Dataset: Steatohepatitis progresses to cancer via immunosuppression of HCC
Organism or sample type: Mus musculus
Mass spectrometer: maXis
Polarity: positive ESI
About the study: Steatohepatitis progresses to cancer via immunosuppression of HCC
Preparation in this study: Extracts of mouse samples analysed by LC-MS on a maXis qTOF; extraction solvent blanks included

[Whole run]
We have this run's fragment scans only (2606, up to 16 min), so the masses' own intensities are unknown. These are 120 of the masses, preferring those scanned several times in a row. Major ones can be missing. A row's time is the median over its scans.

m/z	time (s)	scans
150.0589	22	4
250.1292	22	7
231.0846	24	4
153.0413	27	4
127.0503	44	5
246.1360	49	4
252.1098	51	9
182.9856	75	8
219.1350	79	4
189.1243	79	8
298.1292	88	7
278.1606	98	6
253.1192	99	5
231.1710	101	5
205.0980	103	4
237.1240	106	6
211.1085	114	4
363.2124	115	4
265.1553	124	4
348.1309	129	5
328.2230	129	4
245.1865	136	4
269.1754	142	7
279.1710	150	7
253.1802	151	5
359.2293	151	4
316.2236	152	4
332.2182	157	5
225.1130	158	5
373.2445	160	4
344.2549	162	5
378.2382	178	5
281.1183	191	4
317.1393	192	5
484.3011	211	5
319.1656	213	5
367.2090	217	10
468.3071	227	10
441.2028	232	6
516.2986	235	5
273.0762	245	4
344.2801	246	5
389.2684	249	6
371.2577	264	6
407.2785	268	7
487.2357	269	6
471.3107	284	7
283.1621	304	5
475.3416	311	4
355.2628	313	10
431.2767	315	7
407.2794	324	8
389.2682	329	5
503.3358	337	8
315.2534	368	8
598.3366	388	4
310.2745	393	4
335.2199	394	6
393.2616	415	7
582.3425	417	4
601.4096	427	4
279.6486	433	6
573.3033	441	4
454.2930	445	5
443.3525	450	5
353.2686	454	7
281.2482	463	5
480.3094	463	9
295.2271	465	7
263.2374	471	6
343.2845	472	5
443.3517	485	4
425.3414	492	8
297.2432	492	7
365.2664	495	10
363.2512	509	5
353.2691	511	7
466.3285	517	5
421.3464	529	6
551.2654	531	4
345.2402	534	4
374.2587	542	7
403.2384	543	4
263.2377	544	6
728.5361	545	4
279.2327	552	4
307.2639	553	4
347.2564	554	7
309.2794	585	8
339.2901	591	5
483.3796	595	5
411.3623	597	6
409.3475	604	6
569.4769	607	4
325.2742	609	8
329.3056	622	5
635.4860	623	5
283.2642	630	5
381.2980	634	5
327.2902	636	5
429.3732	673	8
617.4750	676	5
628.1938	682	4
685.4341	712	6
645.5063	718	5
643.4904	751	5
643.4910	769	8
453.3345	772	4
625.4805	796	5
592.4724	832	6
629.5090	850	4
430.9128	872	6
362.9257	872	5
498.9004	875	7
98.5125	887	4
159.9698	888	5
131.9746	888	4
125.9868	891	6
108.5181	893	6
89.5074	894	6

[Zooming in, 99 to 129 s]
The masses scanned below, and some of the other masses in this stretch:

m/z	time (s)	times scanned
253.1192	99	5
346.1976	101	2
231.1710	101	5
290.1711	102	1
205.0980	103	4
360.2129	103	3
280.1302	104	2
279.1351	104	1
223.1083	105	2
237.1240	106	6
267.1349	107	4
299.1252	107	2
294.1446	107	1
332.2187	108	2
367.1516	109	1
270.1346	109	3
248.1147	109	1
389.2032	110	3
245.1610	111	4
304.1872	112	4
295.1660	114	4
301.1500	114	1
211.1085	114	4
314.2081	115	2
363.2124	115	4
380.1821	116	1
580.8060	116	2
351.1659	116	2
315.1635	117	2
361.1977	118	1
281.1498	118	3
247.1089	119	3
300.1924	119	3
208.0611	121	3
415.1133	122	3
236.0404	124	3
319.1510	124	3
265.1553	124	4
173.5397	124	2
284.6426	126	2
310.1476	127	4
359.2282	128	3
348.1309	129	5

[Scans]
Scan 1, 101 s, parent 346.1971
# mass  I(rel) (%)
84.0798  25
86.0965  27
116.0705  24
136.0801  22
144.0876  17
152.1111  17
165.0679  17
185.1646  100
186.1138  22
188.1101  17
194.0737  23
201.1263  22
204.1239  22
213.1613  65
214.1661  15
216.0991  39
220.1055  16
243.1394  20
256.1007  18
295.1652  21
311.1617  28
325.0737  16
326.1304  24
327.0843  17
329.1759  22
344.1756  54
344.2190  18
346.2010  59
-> Best ion formula, uncertain: C15H28N3O6+. This scan alone may not settle the call.
Peaks:
- 84.0798 C5H10N+
- 86.0965 C5H12N+
- 116.0705 C5H10NO2+
- 185.1646 C10H21N2O+
- 186.1138 C9H16NO3+
- 204.1239 C9H18NO4+
- 213.1613 C11H21N2O2+
- 216.0991 C8H14N3O4+
- 311.1617 C15H23N2O5+
- 346.2010 C15H28N3O6+ (precursor)

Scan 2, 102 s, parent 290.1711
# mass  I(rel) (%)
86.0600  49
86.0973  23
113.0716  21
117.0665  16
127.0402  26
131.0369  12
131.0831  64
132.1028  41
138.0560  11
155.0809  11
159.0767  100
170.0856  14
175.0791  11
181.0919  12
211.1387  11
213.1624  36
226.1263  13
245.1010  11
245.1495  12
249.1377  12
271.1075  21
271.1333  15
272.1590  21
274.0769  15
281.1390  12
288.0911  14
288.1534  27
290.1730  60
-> Best ion formula, uncertain: C12H24N3O5+.
Peaks:
- 86.0600 C4H8NO+
- 86.0973 C5H12N+
- 113.0716 C5H9N2O+
- 117.0665 C4H9N2O2+
- 127.0402 C6H7O3+
- 131.0831 C5H11N2O2+
- 132.1028 C6H14NO2+
- 138.0560 C7H8NO2+
- 155.0809 C7H11N2O2+
- 159.0767 C6H11N2O3+
- 245.1495 C11H21N2O4+
- 272.1590 C12H22N3O4+
- 290.1730 C12H24N3O5+ (precursor)
Chance of each structure for C12H23N3O5 [M+H]+:
- Thr-Gly-Leu, CC(C)CC(NC(=O)CNC(=O)C(N)C(C)O)C(=O)O, p=0.10
- Thr-Gly-Ile, CCC(C)C(NC(=O)CNC(=O)C(N)C(C)O)C(=O)O, p=0.07
- Ser-Ala-Ile, CCC(C)C(NC(=O)C(C)NC(=O)C(N)CO)C(=O)O, p=0.06
- Ala-Ser-Ile, CCC(C)C(NC(=O)C(CO)NC(=O)C(C)N)C(=O)O, p=0.05
- other, p=0.72

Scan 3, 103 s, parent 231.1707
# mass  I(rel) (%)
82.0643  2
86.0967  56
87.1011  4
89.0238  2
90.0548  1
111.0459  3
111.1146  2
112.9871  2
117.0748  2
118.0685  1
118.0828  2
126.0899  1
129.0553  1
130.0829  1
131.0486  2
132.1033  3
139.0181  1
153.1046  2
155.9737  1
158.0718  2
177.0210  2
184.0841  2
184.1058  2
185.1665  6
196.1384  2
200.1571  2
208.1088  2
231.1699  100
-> Likely formula C11H22N2O3 ([M+H]+, ion C11H23N2O3+). Likely class: Carboxylic acids and derivatives. This scan alone may not settle the call.
Peaks:
- 86.0967 C5H12N+
- 132.1033 C6H14NO2+
- 185.1665 C10H21N2O+
- 231.1699 C11H23N2O3+ (precursor)

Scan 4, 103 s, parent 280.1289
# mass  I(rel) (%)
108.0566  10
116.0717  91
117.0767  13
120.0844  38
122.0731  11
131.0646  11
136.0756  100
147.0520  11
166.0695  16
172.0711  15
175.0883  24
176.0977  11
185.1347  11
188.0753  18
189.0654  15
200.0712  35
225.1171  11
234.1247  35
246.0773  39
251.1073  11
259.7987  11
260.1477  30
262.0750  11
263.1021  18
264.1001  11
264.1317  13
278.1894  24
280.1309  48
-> Likely formula C13H17N3O4 ([M+H]+, ion C13H18N3O4+).
Peaks:
- 108.0566 C5H6N3+
- 116.0717 C5H10NO2+
- 136.0756 C8H10NO+
- 172.0711 C6H10N3O3+
- 175.0883 C10H11N2O+
- 189.0654 C10H9N2O2+
- 200.0712 C12H10NO2+
- 234.1247 C12H16N3O2+
- 263.1021 C13H15N2O4+
- 264.1001 C12H14N3O4+
- 280.1309 C13H18N3O4+ (precursor)

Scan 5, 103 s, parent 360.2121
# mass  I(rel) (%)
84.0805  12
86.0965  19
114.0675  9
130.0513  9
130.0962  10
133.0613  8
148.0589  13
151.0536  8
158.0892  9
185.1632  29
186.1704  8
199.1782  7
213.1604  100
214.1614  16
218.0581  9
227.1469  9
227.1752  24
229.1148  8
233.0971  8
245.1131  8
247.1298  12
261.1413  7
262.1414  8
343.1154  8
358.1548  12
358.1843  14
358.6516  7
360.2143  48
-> Likely formula C16H29N3O6 ([M+H]+, ion C16H30N3O6+). This scan alone may not settle the call.
Peaks:
- 84.0805 C5H10N+
- 86.0965 C5H12N+
- 130.0513 C5H8NO3+
- 133.0613 C4H9N2O3+
- 151.0536 C12H7+
- 213.1604 C11H21N2O2+
- 227.1752 C12H23N2O2+
- 245.1131 C10H17N2O5+
- 247.1298 C10H19N2O5+
- 262.1414 C10H20N3O5+
- 360.2143 C16H30N3O6+ (precursor)
Chance of each structure for C16H29N3O6 [M+H]+:
- Leu-Val-Glu, CC(C)CC(N)C(=O)NC(C(=O)NC(CCC(=O)O)C(=O)O)C(C)C, p=0.12
- Ile-Val-Glu, CCC(C)C(N)C(=O)NC(C(=O)NC(CCC(=O)O)C(=O)O)C(C)C, p=0.06
- Val-Leu-Glu, CC(C)CC(NC(=O)C(N)C(C)C)C(=O)NC(CCC(=O)O)C(=O)O, p=0.04
- Val-Ile-Glu, CCC(C)C(NC(=O)C(N)C(C)C)C(=O)NC(CCC(=O)O)C(=O)O, p=0.03
- other, p=0.75

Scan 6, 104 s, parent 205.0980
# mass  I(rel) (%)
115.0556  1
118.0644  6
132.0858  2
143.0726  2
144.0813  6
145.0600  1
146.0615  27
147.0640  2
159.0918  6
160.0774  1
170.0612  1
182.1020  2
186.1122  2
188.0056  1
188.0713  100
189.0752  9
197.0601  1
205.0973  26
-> C11H12N2O2, seen as [M+H]+. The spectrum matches Tryptophan, NC(Cc1c[nH]c2ccccc12)C(=O)O (MSI level 2). Ambiguous: O=C(O)CNCc1c[nH]c2ccccc12 fits too. (Organoheterocyclic compounds > Indoles and derivatives).
Peaks:
- 118.0644 C8H8N+
- 144.0813 C10H10N+
- 146.0615 C9H8NO+
- 159.0918 C10H11N2+
- 170.0612 C11H8NO+
- 188.0713 C11H10NO2+
- 205.0973 C11H13N2O2+ (precursor)

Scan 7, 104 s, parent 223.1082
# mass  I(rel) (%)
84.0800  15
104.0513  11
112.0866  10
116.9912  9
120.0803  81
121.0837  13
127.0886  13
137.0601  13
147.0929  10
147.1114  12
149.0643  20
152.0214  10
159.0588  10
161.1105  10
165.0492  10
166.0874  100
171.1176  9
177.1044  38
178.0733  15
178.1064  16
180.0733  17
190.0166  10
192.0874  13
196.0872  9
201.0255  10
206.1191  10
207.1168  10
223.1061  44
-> [M+H]+ of C11H14N2O3; a weak lead is Glycyl-phenylalanine, NCC(=O)NC(Cc1ccccc1)C(=O)O or something close to it. Likely class: Carboxylic acids and derivatives.
Peaks:
- 84.0800 C5H10N+
- 120.0803 C8H10N+
- 137.0601 C8H9O2+
- 147.0929 C9H11N2+
- 166.0874 C9H12NO2+
- 223.1061 C11H15N2O3+ (precursor)

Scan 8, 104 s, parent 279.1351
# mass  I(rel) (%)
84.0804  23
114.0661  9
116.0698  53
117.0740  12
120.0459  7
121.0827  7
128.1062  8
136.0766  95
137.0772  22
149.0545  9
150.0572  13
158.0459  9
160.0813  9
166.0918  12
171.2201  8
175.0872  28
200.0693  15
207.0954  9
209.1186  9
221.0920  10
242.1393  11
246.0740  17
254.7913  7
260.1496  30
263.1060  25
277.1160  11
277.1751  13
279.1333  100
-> [M+H]+ of C14H18N2O4; probably tyrosyl-proline, NC(Cc1ccc(O)cc1)C(=O)N1CCCC1C(=O)O or a near isomer. Likely class: Carboxylic acids and derivatives. This scan alone may not settle the call.
Peaks:
- 84.0804 C5H10N+
- 116.0698 C5H10NO2+
- 120.0459 C7H6NO+
- 128.1062 C7H14NO+
- 136.0766 C8H10NO+
- 149.0545 C4H9N2O4+
- 158.0459 C6H8NO4+
- 175.0872 C10H11N2O+
- 200.0693 C12H10NO2+
- 209.1186 C12H17O3+
- 221.0920 C11H13N2O3+
- 279.1333 C14H19N2O4+ (precursor)

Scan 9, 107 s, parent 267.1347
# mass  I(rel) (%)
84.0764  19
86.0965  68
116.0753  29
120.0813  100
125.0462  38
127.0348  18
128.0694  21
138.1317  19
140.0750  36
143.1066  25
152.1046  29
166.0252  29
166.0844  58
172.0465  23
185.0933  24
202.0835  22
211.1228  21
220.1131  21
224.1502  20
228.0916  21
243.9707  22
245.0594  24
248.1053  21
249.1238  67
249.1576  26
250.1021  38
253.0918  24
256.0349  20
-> Losses from the precursor: H2O to 249.1238. Ranked ion formulas (unconfirmed): C13H19N2O4+ 0.68. The first would be C13H18N2O4 as [M+H]+. Assuming C13H19N2O4+: fragment formulas: 249.1238 C13H17N2O3+, 185.0933 C8H13N2O3+, 143.1066 C8H15O2+, 128.0694 C6H10NO2+, 120.0813 C8H10N+, 86.0965 C5H12N+.

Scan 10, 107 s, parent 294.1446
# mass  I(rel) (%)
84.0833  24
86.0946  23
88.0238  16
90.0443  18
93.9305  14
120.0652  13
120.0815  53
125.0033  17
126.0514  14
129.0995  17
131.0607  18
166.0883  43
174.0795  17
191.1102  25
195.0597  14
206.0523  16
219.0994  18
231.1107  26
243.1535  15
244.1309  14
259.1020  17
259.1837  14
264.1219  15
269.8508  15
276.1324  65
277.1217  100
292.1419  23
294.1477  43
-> Best ion formula, uncertain: C14H20N3O4+.

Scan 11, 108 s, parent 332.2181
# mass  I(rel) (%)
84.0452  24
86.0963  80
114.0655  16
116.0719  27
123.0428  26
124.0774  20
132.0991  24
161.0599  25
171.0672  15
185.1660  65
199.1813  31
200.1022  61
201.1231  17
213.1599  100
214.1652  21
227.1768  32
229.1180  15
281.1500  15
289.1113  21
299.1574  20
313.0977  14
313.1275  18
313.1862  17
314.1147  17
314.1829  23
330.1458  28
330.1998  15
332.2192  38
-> Likely formula C15H29N3O5 ([M+H]+, ion C15H30N3O5+). Likely class: Polypeptides. This scan alone may not settle the call.
Peaks:
- 84.0452 C4H6NO+
- 86.0963 C5H12N+
- 114.0655 C4H8N3O+
- 116.0719 C5H10NO2+
- 124.0774 C7H10NO+
- 161.0599 C10H9O2+
- 185.1660 C10H21N2O+
- 199.1813 C11H23N2O+
- 200.1022 C8H14N3O3+
- 201.1231 C9H17N2O3+
- 213.1599 C11H21N2O2+
- 227.1768 C12H23N2O2+
- 229.1180 C10H17N2O4+
- 332.2192 C15H30N3O5+ (precursor)
Chance of each structure for C15H29N3O5 [M+H]+:
- Ile-Val-Thr, CCC(C)C(N)C(=O)NC(C(=O)NC(C(=O)O)C(C)O)C(C)C, p=0.24
- Leu-Val-Thr, CC(C)CC(N)C(=O)NC(C(=O)NC(C(=O)O)C(C)O)C(C)C, p=0.19
- other, p=0.57

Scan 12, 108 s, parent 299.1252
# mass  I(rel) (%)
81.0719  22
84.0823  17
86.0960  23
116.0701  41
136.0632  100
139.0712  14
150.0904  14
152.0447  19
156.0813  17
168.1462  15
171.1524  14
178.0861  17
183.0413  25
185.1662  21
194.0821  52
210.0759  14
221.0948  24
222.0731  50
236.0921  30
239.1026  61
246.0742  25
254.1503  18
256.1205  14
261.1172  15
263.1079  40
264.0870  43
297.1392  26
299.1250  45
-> Best ion formula, uncertain: C13H19N2O6+. This scan alone may not settle the call.
Peaks:
- 84.0823 C5H10N+
- 86.0960 C5H12N+
- 116.0701 C5H10NO2+
- 139.0712 C3H11N2O4+
- 150.0904 C9H12NO+
- 156.0813 C11H10N+
- 178.0861 C10H12NO2+
- 183.0413 C7H7N2O4+
- 194.0821 C10H12NO3+
- 210.0759 C10H12NO4+
- 236.0921 C12H14NO4+
- 239.1026 C11H15N2O4+
- 256.1205 C12H18NO5+
- 264.0870 C13H14NO5+
- 299.1250 C13H19N2O6+ (precursor)

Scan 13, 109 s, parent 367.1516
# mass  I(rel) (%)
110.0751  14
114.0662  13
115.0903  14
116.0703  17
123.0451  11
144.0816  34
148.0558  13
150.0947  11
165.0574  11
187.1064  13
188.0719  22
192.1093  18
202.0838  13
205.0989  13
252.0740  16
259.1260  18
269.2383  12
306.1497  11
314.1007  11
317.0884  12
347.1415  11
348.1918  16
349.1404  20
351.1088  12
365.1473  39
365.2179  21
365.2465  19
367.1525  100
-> Best ion formula, uncertain: C17H23N2O7+. This scan alone may not settle the call.

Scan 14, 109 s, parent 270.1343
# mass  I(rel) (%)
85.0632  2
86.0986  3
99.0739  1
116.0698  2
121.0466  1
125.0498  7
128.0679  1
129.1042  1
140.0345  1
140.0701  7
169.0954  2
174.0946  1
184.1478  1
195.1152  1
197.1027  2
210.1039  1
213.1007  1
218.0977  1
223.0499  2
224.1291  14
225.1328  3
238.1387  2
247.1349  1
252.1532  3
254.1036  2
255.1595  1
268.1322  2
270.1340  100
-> Best ion formula, uncertain: C13H20NO5+. This scan alone may not settle the call.

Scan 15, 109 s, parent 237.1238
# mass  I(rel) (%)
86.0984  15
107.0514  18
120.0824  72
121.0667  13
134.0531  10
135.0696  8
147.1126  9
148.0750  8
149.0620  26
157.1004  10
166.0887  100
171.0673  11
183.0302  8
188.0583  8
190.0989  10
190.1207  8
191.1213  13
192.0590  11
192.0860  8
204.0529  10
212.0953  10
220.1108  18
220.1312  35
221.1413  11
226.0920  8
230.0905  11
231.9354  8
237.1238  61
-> Likely formula C12H16N2O3 ([M+H]+, ion C12H17N2O3+). Some main peaks are unassigned, so the spectrum may be mixed.

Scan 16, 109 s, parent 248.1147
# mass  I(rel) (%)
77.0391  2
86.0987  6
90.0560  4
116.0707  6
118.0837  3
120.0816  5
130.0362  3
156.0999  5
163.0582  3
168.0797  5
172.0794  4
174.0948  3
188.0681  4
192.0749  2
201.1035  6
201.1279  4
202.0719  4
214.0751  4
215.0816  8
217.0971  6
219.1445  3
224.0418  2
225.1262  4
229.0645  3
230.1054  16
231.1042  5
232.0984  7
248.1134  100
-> Losses from the precursor: H2O to 230.1054, C2H6O to 202.0719. By mass alone: 120.0816 C8H10N+, 116.0707 C5H10NO2+, 90.0560 C3H8NO2+, 77.0391 C6H5+. Possible markers: 120.0816 (phenylalanine immonium).

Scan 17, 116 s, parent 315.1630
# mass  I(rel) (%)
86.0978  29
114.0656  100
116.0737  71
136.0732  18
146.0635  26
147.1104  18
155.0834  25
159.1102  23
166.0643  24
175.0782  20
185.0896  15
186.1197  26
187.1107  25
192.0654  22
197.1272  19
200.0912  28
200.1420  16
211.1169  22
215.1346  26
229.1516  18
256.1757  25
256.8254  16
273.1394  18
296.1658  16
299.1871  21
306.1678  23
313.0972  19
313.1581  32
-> Losses from the precursor: C5H7NO3 to 186.1197. By mass alone: 86.0978 C5H12N+. Possible markers: 86.0978 (leucine or isoleucine immonium).

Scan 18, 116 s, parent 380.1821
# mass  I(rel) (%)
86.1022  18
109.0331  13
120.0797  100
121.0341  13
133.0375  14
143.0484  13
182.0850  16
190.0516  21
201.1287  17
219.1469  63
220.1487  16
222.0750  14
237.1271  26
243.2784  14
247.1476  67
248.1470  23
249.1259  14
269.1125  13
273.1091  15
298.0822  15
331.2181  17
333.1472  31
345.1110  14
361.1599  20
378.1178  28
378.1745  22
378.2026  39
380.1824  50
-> Likely formula C16H27N3O6 ([M+Na]+, ion C16H27N3NaO6+). Another ion of the same compound would help confirm this.
Peaks:
- 133.0375 C5H6N2NaO+
- 190.0516 C10H8NO3+
- 201.1287 C14H17O+
- 219.1469 C11H20N2NaO+
- 249.1259 C13H17N2O3+
- 380.1824 C16H27N3NaO6+ (precursor)

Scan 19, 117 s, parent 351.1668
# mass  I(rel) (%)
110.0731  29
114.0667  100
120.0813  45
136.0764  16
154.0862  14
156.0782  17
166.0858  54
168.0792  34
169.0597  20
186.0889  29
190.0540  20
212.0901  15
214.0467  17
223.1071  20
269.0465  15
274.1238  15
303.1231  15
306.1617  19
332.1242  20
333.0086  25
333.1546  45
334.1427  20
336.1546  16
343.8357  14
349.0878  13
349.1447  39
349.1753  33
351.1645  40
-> Best ion formula, uncertain: C16H23N4O5+.
Peaks:
- 114.0667 C4H8N3O+
- 120.0813 C8H10N+
- 136.0764 C8H10NO+
- 154.0862 C8H12NO2+
- 166.0858 C9H12NO2+
- 169.0597 C7H9N2O3+
- 214.0467 C7H8N3O5+
- 223.1071 C11H15N2O3+
- 333.1546 C16H21N4O4+
- 334.1427 C16H20N3O5+
- 351.1645 C16H23N4O5+ (precursor)

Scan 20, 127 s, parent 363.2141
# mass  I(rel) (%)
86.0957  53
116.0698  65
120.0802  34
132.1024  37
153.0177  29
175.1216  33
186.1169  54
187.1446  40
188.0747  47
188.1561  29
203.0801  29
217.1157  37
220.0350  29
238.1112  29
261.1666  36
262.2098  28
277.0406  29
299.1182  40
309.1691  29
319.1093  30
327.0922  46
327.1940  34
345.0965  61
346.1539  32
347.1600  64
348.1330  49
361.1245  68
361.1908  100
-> Best ion formula, uncertain: C16H31N2O7+. This scan alone may not settle the call. Some main peaks are unassigned, so the spectrum may be mixed.

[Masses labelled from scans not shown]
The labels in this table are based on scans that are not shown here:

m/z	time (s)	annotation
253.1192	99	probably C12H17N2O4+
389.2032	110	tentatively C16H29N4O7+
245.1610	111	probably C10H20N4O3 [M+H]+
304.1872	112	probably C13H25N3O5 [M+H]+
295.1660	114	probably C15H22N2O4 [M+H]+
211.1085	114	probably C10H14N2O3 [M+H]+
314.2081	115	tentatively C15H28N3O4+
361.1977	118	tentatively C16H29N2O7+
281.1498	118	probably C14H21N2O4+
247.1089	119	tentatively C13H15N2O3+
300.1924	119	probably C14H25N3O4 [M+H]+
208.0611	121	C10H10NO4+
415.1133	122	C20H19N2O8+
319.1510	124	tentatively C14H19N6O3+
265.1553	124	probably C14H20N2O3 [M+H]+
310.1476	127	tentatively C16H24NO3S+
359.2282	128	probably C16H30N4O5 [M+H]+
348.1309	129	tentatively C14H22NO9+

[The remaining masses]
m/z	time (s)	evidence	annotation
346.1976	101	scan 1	tentatively C15H28N3O6+
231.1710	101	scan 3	probably C11H22N2O3 [M+H]+
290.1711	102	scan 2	tentatively C12H24N3O5+
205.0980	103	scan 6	putatively Tryptophan or an isomer, C11H12N2O2 [M+H]+
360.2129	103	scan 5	probably C16H29N3O6 [M+H]+
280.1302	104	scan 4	probably C13H17N3O4 [M+H]+
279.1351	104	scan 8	likely tyrosyl-proline or an isomer, C14H18N2O4 [M+H]+
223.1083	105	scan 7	tentatively Glycyl-phenylalanine or an isomer, C11H14N2O3 [M+H]+
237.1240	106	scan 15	probably C12H16N2O3 [M+H]+ (the spectrum may be mixed)
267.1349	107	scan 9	unlabelled
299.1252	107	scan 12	tentatively C13H19N2O6+
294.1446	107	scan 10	tentatively C14H20N3O4+
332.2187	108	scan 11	probably C15H29N3O5 [M+H]+
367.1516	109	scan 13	tentatively C17H23N2O7+
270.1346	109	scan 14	tentatively C13H20NO5+
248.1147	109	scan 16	unlabelled
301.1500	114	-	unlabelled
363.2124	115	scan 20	tentatively C16H31N2O7+ (the spectrum may be mixed)
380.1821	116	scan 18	probably C16H27N3O6 [M+Na]+
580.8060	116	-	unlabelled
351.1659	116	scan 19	tentatively C16H23N4O5+
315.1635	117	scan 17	unlabelled
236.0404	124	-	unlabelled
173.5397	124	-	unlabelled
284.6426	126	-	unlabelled